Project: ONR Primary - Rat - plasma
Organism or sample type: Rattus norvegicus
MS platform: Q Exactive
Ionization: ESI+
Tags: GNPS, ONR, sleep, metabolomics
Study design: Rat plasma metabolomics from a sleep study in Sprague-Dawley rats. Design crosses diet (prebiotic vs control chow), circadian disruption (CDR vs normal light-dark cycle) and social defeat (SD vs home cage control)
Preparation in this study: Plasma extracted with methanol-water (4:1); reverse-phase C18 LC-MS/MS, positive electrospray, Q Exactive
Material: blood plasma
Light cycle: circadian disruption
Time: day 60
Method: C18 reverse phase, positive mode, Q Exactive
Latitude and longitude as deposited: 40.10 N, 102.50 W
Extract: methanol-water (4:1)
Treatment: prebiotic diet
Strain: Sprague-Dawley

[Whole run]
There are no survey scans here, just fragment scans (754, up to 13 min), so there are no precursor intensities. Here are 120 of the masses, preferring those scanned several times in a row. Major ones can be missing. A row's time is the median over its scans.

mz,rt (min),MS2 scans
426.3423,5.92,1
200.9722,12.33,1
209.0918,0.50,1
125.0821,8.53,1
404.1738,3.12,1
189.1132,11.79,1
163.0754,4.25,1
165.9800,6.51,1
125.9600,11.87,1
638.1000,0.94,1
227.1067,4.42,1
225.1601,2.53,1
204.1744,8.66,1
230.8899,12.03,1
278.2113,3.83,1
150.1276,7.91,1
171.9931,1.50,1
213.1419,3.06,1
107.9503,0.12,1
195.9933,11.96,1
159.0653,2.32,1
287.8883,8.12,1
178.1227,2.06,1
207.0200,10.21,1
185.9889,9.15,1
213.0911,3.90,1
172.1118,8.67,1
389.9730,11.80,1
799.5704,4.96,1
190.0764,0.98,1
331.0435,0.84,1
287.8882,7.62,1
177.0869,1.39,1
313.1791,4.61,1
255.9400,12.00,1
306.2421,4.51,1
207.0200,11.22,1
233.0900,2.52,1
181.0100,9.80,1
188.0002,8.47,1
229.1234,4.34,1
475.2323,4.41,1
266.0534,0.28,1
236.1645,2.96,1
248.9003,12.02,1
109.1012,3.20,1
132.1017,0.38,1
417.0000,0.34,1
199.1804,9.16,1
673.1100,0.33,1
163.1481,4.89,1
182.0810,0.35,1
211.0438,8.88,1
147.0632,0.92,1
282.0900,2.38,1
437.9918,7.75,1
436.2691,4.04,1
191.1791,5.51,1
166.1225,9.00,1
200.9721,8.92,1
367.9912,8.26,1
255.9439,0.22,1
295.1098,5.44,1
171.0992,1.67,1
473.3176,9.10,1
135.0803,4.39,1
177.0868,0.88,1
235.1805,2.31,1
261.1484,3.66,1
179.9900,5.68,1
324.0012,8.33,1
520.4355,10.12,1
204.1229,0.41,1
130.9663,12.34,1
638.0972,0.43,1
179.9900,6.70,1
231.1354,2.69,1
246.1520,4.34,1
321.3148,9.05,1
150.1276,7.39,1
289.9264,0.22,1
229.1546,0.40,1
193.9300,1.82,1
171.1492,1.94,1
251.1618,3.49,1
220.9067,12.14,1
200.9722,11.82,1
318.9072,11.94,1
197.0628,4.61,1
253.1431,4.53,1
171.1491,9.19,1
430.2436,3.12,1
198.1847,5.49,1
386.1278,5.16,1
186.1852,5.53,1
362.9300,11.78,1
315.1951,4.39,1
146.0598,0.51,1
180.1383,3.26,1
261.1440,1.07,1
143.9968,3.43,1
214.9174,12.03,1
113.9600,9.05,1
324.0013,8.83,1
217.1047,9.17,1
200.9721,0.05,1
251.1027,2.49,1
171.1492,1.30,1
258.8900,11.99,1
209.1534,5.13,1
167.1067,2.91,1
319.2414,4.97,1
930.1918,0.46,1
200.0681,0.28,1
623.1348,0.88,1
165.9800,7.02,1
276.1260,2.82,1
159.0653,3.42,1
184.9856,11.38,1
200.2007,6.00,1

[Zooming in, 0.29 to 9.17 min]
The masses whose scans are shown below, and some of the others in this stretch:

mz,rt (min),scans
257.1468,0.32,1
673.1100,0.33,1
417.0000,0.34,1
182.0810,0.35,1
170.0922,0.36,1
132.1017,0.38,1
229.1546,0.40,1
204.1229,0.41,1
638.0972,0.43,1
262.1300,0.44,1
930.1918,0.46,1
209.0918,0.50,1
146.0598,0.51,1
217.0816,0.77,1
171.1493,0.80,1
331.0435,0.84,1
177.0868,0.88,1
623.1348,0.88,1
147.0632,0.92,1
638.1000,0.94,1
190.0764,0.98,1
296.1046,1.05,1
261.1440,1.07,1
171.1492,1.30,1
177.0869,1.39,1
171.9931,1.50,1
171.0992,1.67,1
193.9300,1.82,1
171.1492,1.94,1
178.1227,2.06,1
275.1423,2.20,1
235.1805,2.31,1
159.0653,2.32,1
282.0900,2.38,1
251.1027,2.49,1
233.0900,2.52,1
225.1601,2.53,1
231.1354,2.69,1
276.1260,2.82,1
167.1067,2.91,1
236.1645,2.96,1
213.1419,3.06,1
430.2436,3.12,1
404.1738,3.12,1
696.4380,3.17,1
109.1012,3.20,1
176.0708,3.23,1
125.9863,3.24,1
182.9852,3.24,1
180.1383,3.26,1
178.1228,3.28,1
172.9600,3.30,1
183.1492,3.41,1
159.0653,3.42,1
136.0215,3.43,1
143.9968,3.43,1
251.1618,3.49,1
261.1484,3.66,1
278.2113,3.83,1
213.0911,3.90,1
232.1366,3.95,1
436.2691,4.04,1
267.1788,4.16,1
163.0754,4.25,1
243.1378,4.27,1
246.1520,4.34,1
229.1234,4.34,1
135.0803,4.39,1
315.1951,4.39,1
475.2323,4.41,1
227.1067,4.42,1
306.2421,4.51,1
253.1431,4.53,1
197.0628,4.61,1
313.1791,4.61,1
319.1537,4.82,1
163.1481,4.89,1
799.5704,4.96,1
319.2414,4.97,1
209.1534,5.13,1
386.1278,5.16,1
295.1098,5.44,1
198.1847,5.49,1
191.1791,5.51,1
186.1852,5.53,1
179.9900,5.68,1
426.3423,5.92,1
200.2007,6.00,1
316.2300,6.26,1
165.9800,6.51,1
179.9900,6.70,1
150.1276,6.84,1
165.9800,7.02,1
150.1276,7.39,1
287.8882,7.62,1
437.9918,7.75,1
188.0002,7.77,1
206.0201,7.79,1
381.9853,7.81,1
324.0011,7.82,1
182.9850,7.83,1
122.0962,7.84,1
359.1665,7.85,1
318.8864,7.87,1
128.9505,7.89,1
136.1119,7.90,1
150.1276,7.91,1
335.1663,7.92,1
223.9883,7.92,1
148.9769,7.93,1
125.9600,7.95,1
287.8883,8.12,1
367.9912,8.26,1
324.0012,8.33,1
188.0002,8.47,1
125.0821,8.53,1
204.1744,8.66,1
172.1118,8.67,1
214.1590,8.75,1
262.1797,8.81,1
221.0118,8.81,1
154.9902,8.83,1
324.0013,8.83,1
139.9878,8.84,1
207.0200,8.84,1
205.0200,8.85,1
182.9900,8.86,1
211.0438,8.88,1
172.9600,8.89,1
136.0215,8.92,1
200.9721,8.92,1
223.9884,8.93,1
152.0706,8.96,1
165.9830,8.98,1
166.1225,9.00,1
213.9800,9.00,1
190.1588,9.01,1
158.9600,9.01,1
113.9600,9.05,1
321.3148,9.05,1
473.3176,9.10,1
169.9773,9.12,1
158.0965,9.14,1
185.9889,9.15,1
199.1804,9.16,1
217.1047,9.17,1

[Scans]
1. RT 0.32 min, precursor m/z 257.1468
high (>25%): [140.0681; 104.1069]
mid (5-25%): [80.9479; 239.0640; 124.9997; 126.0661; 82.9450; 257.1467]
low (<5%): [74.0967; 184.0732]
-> Ion formula C10H22N2NaO4+; adduct and structure open. Likely class: Carboxylic acids and derivatives.
Assigned peaks:
74.0967 C4H12N+
104.1069 C5H14NO+
140.0681 C5H11NNaO2+
257.1467 precursor

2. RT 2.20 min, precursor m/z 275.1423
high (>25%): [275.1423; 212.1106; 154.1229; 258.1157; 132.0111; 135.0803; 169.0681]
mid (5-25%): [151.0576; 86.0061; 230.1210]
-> C12H23N2O3S+; most likely C12H22N2O3S as [M+H]+. No structure assigned. Likely class: Carboxylic acids and derivatives.
Possible structures for C12H22N2O3S [M+H]+ (probability):
NC(=O)CCCCCCCC1NC(C(=O)O)CS1 (in silico): 0.13
none of these: 0.87
Assigned peaks:
86.0061 C3H4NS+
132.0111 C4H6NO2S+
135.0803 C9H11O+
151.0576 C9H11S+
154.1229 C9H16NO+
169.0681 C9H13OS+
212.1106 C11H18NOS+
230.1210 C11H20NO2S+
258.1157 C12H20NO3S+
275.1423 precursor

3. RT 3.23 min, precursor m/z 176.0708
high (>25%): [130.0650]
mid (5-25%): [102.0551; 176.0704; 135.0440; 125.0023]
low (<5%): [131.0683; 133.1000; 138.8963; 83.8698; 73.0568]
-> [M+H]+ of C10H9NO2, probably Indole-3-acetic acid, O=C(O)Cc1c[nH]c2ccccc12. Likely class: Indoles and derivatives.
Possible structures for C10H9NO2 [M+H]+ (probability):
Indole-3-acetic acid, O=C(O)Cc1c[nH]c2ccccc12: 0.75
none of these: 0.25
Assigned peaks:
130.0650 C9H8N+ indolylmethyl (quinolinium)
135.0440 C8H7O2+
176.0704 precursor

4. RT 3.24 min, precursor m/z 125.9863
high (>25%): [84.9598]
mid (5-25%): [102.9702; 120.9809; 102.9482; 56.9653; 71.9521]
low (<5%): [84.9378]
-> Likely inorganic or metal-containing ion.

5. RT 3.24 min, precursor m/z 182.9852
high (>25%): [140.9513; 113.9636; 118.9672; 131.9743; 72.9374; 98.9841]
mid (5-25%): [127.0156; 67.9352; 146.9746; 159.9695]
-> Likely inorganic or metal-containing ion.

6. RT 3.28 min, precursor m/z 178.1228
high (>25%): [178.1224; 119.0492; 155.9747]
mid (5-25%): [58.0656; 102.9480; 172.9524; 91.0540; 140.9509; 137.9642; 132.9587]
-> Ion formula C11H16NO+; adduct and structure open. A better scan would help confirm this.

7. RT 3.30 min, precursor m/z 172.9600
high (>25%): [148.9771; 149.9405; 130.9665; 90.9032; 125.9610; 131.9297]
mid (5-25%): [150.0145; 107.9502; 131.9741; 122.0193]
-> Likely inorganic or metal-containing ion.

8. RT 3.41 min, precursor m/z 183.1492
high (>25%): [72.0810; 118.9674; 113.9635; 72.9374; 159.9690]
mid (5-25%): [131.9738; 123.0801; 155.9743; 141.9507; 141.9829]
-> Ion formula probably C10H19N2O+. Much of the strong signal is not assigned to this ion.

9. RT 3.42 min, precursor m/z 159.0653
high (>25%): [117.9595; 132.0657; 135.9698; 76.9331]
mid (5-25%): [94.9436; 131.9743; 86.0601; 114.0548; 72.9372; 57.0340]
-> Ion formula probably C7H11O4+. A better scan would help confirm this. Much of the strong signal is not assigned to this ion.

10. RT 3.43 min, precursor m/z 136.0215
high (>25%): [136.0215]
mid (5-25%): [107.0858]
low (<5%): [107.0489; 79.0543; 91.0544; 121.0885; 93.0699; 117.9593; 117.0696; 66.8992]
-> Ion formula probably C7H6NS+.

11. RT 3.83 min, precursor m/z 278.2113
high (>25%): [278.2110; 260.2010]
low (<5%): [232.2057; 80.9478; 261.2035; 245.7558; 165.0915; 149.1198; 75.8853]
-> C17H28NO2+; most likely C17H27NO2 as [M+H]+. No structure assigned.
Assigned peaks:
165.0915 C10H13O2+
232.2057 C16H26N+
260.2010 C17H26NO+
278.2110 precursor

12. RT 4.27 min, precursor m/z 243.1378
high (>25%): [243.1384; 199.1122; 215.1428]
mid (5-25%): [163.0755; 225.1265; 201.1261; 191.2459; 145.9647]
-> Ion formula C16H19O2+; adduct and structure open.
Assigned peaks:
163.0755 C10H11O2+
199.1122 C14H15O+
215.1428 C15H19O+
225.1265 C16H17O+
243.1384 precursor

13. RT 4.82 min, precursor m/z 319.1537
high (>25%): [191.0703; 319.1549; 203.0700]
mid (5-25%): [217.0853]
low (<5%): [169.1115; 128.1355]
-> Ion formula C18H23O5+; adduct and structure open.
Assigned peaks:
191.0703 C11H11O3+
203.0700 C12H11O3+
217.0853 C13H13O3+
319.1549 precursor

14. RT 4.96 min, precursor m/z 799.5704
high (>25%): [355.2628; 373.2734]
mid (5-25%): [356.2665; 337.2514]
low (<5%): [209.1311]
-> Ion formula C48H79O9+; adduct and structure open. Another ion of the same compound would help confirm this.
Assigned peaks:
337.2514 C24H33O+
355.2628 C24H35O2+
373.2734 C24H37O3+

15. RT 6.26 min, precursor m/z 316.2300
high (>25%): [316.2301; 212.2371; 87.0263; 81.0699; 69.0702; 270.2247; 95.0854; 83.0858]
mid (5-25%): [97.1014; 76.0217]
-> C17H34NO2S+; most likely C17H33NO2S as [M+H]+. No structure assigned. Likely class: Carboxylic acids and derivatives.
Possible structures for C17H33NO2S [M+H]+ (probability):
2-tridecyl-1,3-thiazolidine-4-carboxylic acid, CCCCCCCCCCCCCC1NC(C(=O)O)CS1: 0.42
none of these: 0.58
Assigned peaks:
69.0702 C5H9+
76.0217 C2H6NS+
81.0699 C6H9+
83.0858 C6H11+
87.0263 C4H7S+
95.0854 C7H11+
97.1014 C7H13+
212.2371 C14H30N+
270.2247 C16H32NS+
316.2301 precursor

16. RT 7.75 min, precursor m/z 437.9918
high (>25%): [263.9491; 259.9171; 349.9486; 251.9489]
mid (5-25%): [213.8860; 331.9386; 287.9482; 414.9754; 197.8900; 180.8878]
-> Likely inorganic or metal-containing ion.

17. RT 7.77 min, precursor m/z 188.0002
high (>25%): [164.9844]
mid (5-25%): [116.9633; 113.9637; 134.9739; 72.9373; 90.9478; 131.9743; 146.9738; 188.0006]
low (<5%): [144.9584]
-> Likely inorganic or metal-containing ion.

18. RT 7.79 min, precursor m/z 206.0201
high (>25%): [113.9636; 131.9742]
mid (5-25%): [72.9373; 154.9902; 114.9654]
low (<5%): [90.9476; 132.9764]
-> Likely inorganic or metal-containing ion.

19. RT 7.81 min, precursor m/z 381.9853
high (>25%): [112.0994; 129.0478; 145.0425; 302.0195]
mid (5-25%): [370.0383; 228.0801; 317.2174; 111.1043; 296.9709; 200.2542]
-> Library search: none. Ranked ion formulas (unconfirmed): C14H13BrN3O3S+, score 0.09. Precursor loses HPO3 to 302.0195.

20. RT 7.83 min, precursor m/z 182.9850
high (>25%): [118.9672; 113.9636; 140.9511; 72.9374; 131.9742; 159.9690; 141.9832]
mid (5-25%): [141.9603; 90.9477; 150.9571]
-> Likely inorganic or metal-containing ion.

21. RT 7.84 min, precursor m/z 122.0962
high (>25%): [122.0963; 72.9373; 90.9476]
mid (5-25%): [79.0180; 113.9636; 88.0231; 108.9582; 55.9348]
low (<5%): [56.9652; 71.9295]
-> Ion formula probably C8H12N+. Much of the strong signal is not assigned to this ion.

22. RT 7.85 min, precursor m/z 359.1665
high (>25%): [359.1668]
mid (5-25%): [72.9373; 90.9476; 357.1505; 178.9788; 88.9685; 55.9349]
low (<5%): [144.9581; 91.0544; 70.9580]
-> Probably not a sample metabolite as such: iron adduct ion, FeC17H34NOCl+.

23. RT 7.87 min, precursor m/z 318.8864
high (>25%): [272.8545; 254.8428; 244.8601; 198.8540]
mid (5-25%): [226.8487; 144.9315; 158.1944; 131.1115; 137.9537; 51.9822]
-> Likely inorganic or metal-containing ion.

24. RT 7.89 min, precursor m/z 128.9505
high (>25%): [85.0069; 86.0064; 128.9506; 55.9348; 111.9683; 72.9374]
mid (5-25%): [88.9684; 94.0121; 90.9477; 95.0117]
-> Likely inorganic or metal-containing ion.

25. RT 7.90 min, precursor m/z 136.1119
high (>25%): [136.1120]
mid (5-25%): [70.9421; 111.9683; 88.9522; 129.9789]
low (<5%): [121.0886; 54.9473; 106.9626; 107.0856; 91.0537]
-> Ion formula probably C9H14N+.

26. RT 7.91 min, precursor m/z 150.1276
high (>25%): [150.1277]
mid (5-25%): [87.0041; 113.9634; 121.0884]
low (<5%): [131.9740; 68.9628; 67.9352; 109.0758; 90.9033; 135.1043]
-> Ion formula C10H16N+; adduct and structure open.

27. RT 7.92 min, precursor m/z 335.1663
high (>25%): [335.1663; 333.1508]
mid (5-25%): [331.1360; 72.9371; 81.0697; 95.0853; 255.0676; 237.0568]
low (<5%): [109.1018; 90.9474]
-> Probably not a sample metabolite as such: iron adduct ion, FeC18H31O2+.

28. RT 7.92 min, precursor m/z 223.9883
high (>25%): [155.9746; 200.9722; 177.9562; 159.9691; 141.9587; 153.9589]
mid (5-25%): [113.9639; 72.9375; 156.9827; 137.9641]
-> Likely inorganic or metal-containing ion.

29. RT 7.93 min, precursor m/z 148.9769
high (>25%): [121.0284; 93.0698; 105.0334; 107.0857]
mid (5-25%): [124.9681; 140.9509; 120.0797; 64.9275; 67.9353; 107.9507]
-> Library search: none. No formula scored well.

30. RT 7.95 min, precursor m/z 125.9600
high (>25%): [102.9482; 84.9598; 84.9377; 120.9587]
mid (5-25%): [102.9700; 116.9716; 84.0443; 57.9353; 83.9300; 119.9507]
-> Likely inorganic or metal-containing ion.

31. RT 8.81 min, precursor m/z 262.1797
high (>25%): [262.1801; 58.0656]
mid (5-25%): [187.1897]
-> Ion formula C16H24NO2+; adduct and structure open. A better scan would help confirm this.
Assigned peaks:
58.0656 C3H8N+
262.1801 precursor

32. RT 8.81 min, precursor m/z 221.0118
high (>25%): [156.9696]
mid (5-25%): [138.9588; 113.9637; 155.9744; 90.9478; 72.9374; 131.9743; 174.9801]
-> Likely inorganic or metal-containing ion.

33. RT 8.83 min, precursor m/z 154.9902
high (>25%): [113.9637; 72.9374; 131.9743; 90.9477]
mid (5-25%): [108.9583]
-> Likely inorganic or metal-containing ion.

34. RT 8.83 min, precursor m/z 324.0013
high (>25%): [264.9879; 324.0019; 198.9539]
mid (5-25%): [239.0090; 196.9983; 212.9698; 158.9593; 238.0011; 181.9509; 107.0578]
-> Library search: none. Ranked ion formulas (unconfirmed): C9H10NO10S+, score 0.20. Precursor loses C3H2O3 to 238.0011.

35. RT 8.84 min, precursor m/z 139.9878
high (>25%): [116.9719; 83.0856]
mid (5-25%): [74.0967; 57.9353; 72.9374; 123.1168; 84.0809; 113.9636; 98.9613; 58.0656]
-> Likely inorganic or metal-containing ion. A better scan would help confirm this.

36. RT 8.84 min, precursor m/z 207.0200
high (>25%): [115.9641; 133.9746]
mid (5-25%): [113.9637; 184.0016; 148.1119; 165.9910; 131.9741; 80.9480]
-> Likely inorganic or metal-containing ion. A better scan would help confirm this.

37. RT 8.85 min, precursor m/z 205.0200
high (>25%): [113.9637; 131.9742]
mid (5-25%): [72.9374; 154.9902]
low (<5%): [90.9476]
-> Likely inorganic or metal-containing ion.

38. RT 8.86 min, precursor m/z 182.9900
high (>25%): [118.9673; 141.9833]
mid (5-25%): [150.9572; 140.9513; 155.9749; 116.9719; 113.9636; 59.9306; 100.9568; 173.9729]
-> Likely inorganic or metal-containing ion.

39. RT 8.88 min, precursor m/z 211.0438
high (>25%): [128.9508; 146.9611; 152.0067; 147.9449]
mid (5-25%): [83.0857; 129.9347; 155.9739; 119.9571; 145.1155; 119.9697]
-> Likely inorganic or metal-containing ion.

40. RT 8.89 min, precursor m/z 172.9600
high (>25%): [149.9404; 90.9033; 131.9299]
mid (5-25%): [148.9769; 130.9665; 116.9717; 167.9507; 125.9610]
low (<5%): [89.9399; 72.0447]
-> Likely inorganic or metal-containing ion.

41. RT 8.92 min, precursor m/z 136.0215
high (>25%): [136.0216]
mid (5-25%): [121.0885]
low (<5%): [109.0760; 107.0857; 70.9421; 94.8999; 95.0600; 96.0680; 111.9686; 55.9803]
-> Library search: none. No formula scored well.

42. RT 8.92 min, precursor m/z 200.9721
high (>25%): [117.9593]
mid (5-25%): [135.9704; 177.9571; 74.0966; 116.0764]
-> Likely inorganic or metal-containing ion.

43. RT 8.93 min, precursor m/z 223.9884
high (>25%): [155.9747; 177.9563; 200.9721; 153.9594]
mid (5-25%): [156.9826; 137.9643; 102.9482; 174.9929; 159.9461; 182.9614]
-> Likely inorganic or metal-containing ion.

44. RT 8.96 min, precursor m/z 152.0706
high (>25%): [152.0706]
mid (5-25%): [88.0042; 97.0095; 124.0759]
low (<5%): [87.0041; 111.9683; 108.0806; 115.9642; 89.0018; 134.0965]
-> Ion formula probably C8H10NO2+.

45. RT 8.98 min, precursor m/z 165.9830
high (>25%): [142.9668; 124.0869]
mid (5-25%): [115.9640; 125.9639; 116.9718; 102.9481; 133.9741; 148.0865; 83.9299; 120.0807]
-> Likely inorganic or metal-containing ion. A better scan would help confirm this.

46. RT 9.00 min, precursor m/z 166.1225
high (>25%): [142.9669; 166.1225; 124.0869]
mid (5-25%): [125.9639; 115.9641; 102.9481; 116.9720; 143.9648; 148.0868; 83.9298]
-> Ion formula probably C10H16NO+. The call may need more than this one scan. Much of the strong signal is not assigned to this ion.

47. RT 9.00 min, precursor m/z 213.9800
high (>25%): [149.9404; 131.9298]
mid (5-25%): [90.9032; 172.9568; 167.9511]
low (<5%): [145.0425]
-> Likely inorganic or metal-containing ion.

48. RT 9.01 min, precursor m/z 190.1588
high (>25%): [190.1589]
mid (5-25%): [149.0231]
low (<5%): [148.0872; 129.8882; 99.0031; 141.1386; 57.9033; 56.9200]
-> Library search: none. No formula scored well.

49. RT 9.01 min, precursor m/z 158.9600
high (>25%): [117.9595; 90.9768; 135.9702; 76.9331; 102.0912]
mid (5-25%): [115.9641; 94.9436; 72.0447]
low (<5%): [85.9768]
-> Likely inorganic or metal-containing ion.

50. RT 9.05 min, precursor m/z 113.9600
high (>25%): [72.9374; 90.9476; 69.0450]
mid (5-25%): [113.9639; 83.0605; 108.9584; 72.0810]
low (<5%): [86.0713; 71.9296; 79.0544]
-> Likely inorganic or metal-containing ion. A better scan would help confirm this.

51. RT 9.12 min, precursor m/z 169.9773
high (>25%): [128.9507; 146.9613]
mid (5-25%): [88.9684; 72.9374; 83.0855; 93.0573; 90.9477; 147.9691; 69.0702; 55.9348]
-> Likely inorganic or metal-containing ion.

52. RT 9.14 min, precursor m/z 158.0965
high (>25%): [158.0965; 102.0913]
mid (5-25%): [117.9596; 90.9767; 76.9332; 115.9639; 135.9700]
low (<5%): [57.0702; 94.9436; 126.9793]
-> Likely inorganic or metal-containing ion.

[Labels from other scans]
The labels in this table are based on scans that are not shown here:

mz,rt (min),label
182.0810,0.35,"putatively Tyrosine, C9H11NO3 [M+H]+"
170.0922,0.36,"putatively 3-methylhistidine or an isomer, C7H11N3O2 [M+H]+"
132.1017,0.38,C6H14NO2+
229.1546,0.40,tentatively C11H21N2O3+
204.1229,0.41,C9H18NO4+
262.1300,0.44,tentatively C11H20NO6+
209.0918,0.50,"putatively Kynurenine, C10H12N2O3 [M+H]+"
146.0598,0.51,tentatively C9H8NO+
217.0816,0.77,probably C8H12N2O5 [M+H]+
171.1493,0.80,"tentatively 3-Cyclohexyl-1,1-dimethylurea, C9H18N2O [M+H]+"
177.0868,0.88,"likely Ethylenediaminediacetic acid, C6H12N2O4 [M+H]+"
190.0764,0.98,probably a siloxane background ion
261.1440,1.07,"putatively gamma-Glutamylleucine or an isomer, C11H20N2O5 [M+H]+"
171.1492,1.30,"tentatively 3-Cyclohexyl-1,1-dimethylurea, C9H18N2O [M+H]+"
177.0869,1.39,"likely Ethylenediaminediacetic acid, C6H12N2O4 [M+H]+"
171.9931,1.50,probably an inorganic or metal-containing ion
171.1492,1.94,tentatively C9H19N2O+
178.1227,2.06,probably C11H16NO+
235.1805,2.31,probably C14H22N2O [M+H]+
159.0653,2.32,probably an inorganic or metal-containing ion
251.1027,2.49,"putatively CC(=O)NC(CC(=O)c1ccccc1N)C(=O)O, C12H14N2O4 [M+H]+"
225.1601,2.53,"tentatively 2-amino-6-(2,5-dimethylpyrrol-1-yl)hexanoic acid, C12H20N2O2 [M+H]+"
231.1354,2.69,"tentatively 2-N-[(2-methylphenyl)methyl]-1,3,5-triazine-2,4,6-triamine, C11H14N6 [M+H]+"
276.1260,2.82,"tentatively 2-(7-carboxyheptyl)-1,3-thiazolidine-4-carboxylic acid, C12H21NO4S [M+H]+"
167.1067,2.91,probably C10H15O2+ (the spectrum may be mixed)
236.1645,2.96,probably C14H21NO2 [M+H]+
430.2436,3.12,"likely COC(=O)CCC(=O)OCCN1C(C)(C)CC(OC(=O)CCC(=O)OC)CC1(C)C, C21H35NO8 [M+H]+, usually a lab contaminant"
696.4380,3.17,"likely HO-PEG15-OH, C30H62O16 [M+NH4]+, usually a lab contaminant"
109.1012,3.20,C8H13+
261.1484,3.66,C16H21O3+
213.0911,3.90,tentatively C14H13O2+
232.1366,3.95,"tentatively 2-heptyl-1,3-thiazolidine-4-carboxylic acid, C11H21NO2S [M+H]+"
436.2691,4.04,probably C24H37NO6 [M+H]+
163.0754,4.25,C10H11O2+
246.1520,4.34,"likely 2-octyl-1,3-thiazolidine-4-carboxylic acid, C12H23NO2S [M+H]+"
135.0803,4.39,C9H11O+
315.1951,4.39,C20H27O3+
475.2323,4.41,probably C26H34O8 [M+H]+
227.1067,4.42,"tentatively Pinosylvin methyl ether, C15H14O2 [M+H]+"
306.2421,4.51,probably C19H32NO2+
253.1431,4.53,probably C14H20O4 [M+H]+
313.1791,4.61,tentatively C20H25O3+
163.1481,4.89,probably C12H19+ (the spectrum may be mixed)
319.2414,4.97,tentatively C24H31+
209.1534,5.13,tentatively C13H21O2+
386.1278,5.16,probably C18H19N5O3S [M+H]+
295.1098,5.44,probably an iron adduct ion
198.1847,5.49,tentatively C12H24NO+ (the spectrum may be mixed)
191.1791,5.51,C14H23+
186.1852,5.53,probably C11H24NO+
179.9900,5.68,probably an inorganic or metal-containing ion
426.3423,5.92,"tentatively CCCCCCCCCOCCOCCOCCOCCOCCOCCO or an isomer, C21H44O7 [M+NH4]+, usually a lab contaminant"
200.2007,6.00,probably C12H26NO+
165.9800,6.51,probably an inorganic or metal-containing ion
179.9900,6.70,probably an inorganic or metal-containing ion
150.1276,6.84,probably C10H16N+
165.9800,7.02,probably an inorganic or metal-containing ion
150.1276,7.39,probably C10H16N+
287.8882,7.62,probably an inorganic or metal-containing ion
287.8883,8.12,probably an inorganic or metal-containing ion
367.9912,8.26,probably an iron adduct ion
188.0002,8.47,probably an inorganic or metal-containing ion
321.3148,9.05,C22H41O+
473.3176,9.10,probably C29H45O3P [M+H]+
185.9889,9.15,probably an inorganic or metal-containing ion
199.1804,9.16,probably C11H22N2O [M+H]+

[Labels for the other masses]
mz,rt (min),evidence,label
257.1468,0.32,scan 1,C10H22N2NaO4+
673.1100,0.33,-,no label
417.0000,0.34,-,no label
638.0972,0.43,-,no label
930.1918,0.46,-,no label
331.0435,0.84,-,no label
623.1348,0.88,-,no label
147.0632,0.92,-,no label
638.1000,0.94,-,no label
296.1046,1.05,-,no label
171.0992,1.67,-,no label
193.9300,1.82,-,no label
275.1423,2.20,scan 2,probably C12H22N2O3S [M+H]+
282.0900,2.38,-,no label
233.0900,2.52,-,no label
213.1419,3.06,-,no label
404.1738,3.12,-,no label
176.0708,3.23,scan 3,"likely Indole-3-acetic acid, C10H9NO2 [M+H]+"
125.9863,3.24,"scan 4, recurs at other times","probably an inorganic or metal-containing ion (perhaps background, or a peak's tail)"
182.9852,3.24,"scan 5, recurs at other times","probably an inorganic or metal-containing ion (perhaps background, or a peak's tail)"
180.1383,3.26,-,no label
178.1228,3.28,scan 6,probably C11H16NO+
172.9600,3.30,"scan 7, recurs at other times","probably an inorganic or metal-containing ion (perhaps background, or a peak's tail)"
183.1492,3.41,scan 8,tentatively C10H19N2O+ (the spectrum may be mixed)
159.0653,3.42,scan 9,tentatively C7H11O4+ (the spectrum may be mixed)
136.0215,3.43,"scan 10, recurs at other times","tentatively C7H6NS+ (perhaps background, or a peak's tail)"
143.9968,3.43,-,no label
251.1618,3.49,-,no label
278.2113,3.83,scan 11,probably C17H27NO2 [M+H]+
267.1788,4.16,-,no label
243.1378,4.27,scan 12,C16H19O2+
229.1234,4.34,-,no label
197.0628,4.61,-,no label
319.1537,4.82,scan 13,C18H23O5+
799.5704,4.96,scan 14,probably C48H79O9+
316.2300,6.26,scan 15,probably C17H33NO2S [M+H]+
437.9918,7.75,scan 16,probably an inorganic or metal-containing ion
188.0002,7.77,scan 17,probably an inorganic or metal-containing ion
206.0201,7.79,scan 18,probably an inorganic or metal-containing ion
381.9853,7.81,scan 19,no label
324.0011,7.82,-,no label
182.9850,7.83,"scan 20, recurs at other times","probably an inorganic or metal-containing ion (perhaps background, or a peak's tail)"
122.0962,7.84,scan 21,tentatively C8H12N+ (the spectrum may be mixed)
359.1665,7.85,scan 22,probably an iron adduct ion
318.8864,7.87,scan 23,probably an inorganic or metal-containing ion
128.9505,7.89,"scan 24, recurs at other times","probably an inorganic or metal-containing ion (perhaps background, or a peak's tail)"
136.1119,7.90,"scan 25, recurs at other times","tentatively C9H14N+ (perhaps background, or a peak's tail)"
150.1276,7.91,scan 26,probably C10H16N+
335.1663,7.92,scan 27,probably an iron adduct ion
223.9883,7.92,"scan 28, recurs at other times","probably an inorganic or metal-containing ion (perhaps background, or a peak's tail)"
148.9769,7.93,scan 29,no label
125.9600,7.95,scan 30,probably an inorganic or metal-containing ion
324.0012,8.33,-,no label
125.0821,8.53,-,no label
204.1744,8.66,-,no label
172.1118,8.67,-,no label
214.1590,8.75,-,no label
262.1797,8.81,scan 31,probably C16H24NO2+
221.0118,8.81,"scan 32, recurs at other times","probably an inorganic or metal-containing ion (perhaps background, or a peak's tail)"
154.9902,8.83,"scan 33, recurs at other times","probably an inorganic or metal-containing ion (perhaps background, or a peak's tail)"
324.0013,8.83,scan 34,no label
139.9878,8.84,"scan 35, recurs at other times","probably an inorganic or metal-containing ion (perhaps background, or a peak's tail)"
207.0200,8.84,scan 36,probably an inorganic or metal-containing ion
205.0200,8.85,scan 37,probably an inorganic or metal-containing ion
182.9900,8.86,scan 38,probably an inorganic or metal-containing ion
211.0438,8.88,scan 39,probably an inorganic or metal-containing ion
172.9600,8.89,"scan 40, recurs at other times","probably an inorganic or metal-containing ion (perhaps background, or a peak's tail)"
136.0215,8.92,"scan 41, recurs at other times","no label (perhaps background, or a peak's tail)"
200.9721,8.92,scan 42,probably an inorganic or metal-containing ion
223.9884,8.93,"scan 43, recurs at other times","probably an inorganic or metal-containing ion (perhaps background, or a peak's tail)"
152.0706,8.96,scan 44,tentatively C8H10NO2+
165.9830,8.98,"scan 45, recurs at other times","probably an inorganic or metal-containing ion (perhaps background, or a peak's tail)"
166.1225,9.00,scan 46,tentatively C10H16NO+ (the spectrum may be mixed)
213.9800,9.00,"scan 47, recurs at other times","probably an inorganic or metal-containing ion (perhaps background, or a peak's tail)"
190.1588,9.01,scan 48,no label
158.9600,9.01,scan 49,probably an inorganic or metal-containing ion
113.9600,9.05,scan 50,probably an inorganic or metal-containing ion
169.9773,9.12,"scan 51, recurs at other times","probably an inorganic or metal-containing ion (perhaps background, or a peak's tail)"
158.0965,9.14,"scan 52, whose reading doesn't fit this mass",no label
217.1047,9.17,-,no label